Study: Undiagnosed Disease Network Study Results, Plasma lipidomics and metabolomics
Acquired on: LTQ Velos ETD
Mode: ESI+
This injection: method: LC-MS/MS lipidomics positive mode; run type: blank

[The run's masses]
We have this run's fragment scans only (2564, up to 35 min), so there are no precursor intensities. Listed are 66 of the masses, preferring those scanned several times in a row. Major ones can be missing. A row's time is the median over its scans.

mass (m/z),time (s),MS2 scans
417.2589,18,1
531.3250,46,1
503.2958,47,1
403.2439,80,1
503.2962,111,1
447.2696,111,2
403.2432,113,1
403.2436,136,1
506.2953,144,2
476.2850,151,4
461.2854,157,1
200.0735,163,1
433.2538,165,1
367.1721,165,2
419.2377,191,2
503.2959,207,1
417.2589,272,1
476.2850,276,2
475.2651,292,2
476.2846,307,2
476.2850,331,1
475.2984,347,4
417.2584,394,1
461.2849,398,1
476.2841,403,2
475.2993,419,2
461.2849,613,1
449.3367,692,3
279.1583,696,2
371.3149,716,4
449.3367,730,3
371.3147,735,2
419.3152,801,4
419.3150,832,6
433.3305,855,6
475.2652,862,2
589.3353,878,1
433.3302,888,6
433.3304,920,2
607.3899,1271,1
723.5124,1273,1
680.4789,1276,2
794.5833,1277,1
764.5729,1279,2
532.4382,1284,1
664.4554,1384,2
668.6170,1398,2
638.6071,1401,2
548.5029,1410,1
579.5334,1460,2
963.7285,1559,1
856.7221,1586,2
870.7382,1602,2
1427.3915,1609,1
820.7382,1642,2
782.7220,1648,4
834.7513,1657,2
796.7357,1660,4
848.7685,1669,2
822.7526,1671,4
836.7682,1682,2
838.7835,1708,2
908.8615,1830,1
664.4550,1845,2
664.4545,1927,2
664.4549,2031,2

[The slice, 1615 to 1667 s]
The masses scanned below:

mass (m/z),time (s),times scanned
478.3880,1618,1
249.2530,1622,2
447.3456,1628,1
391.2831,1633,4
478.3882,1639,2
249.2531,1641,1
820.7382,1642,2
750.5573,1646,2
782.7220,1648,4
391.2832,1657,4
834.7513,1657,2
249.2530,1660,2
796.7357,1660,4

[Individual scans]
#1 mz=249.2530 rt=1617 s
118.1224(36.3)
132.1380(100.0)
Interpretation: Small ions: 132.1380 C7H18NO+, 118.1224 C6H16NO+.

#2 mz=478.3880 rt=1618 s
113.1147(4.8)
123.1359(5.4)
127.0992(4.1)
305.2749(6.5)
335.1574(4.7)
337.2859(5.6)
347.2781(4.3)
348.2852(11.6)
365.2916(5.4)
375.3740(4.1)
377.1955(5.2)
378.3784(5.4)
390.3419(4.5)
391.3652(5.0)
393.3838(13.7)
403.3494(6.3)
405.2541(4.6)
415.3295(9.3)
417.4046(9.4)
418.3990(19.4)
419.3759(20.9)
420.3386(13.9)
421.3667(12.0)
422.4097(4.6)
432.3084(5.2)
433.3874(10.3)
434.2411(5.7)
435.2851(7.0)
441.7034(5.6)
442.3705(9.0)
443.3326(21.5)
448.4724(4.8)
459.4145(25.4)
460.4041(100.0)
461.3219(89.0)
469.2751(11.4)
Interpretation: Tentative composition C29H52NO4+. This scan alone may not settle the call. Much of the strong signal is not assigned to this ion.

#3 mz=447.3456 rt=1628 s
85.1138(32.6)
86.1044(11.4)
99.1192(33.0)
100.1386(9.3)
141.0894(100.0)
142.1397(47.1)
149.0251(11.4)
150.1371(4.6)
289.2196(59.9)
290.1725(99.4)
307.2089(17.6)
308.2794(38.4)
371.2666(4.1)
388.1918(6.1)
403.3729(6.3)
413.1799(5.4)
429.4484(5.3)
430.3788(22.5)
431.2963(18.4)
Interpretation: Tentative composition C28H47O4+. Much of the strong signal is not assigned to this ion.

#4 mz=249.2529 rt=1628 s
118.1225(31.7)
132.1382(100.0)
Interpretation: Small ions: 132.1382 C7H18NO+, 118.1225 C6H16NO+.

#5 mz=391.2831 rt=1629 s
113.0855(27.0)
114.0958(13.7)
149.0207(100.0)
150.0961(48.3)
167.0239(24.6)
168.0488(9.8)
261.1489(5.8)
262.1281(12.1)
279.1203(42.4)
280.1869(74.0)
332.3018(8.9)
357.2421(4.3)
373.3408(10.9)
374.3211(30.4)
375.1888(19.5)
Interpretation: Tentative composition C24H39O4+. Much of the strong signal is not assigned to this ion.

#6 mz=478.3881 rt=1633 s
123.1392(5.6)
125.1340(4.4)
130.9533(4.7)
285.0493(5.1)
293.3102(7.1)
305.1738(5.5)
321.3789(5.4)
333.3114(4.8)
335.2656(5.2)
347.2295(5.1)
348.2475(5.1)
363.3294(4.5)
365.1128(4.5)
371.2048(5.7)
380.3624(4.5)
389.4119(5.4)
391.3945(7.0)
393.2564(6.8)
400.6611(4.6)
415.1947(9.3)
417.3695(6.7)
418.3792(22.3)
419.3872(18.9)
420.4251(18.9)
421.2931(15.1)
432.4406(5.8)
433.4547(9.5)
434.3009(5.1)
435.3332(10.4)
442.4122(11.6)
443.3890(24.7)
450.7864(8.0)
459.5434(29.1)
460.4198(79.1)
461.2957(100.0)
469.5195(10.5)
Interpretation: Tentative composition C29H52NO4+.

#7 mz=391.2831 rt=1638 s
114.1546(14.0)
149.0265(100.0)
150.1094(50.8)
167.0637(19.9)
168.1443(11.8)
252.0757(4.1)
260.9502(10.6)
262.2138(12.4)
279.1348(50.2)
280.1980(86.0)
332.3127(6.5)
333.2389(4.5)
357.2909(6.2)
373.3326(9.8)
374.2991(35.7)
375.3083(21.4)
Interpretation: Tentative composition C24H39O4+. Much of the strong signal is not assigned to this ion.

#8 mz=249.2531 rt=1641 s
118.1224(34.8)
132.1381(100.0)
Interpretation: Small ions: 132.1381 C7H18NO+, 118.1224 C6H16NO+.

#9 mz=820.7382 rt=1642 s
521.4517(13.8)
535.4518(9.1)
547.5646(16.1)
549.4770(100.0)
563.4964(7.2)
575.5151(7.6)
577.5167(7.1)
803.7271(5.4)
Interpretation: Composition C51H98NO6+; not identified further. This scan alone may not settle the call.

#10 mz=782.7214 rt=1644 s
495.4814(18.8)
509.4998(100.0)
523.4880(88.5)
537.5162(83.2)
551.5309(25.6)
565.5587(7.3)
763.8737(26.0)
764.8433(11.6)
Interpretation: Tentative composition C48H96NO6+. This scan alone may not settle the call.

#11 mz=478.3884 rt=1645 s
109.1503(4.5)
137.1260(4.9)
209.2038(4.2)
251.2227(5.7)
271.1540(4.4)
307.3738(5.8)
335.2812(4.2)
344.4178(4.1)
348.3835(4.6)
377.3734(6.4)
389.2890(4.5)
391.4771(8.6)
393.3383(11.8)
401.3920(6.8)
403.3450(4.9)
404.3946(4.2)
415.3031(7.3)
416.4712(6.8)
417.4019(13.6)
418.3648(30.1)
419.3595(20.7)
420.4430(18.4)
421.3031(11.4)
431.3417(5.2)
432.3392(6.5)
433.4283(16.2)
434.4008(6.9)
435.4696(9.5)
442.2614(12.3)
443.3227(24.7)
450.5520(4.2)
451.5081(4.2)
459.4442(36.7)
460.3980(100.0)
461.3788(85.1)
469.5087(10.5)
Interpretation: Tentative composition C29H52NO4+. Much of the strong signal is not assigned to this ion.

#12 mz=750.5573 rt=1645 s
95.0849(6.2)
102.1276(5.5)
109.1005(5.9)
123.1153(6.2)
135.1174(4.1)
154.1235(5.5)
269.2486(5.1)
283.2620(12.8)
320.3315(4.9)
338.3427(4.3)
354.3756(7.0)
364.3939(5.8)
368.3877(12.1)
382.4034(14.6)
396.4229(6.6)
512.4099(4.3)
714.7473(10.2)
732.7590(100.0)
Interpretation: Small ions: 109.1005 C8H13+, 102.1276 C6H16N+, 95.0849 C7H11+.

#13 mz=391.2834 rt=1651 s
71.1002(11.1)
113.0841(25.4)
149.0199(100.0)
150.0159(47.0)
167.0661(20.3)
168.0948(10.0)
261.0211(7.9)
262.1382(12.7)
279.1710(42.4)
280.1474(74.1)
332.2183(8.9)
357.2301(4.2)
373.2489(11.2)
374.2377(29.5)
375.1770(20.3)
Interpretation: Tentative composition C24H39O4+. Much of the strong signal is not assigned to this ion.

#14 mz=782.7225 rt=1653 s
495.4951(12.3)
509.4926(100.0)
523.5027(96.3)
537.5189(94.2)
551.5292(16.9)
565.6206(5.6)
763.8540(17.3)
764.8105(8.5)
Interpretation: Tentative composition C48H96NO6+.

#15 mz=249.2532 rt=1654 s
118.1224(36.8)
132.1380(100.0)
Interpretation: Small ions: 132.1380 C7H18NO+, 118.1224 C6H16NO+.

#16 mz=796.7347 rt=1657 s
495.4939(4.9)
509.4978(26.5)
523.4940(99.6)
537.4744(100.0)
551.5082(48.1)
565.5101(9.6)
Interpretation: Tentative composition C49H98NO6+. This scan alone may not settle the call.

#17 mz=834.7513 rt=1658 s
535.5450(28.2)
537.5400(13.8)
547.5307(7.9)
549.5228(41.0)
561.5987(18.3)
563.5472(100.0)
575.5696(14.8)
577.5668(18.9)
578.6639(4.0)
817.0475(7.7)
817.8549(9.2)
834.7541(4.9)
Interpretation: Composition C52H100NO6+; not identified further. This scan alone may not settle the call.

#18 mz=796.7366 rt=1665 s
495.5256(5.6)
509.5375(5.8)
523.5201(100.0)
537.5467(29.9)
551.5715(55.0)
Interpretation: Composition C49H98NO6+; not identified further. This scan alone may not settle the call.

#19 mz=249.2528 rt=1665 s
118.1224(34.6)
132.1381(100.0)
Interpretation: Small ions: 132.1381 C7H18NO+, 118.1224 C6H16NO+.

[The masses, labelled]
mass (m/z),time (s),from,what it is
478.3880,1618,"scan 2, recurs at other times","tentatively C29H52NO4+ (the spectrum may be mixed) (perhaps background, or a peak's tail)"
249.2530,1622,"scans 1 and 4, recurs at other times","unlabelled (perhaps background, or a peak's tail)"
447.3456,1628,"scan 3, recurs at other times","tentatively C28H47O4+ (the spectrum may be mixed) (perhaps background, or a peak's tail)"
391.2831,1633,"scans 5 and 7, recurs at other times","tentatively C24H39O4+ (the spectrum may be mixed) (perhaps background, or a peak's tail)"
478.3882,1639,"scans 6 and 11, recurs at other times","tentatively C29H52NO4+ (perhaps background, or a peak's tail)"
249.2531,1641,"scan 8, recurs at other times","unlabelled (perhaps background, or a peak's tail)"
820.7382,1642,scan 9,probably C51H98NO6+
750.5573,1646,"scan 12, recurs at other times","unlabelled (perhaps background, or a peak's tail)"
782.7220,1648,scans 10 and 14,tentatively C48H96NO6+
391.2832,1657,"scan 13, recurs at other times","tentatively C24H39O4+ (the spectrum may be mixed) (perhaps background, or a peak's tail)"
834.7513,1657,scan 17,probably C52H100NO6+
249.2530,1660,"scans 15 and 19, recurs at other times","unlabelled (perhaps background, or a peak's tail)"
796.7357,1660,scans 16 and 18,tentatively C49H98NO6+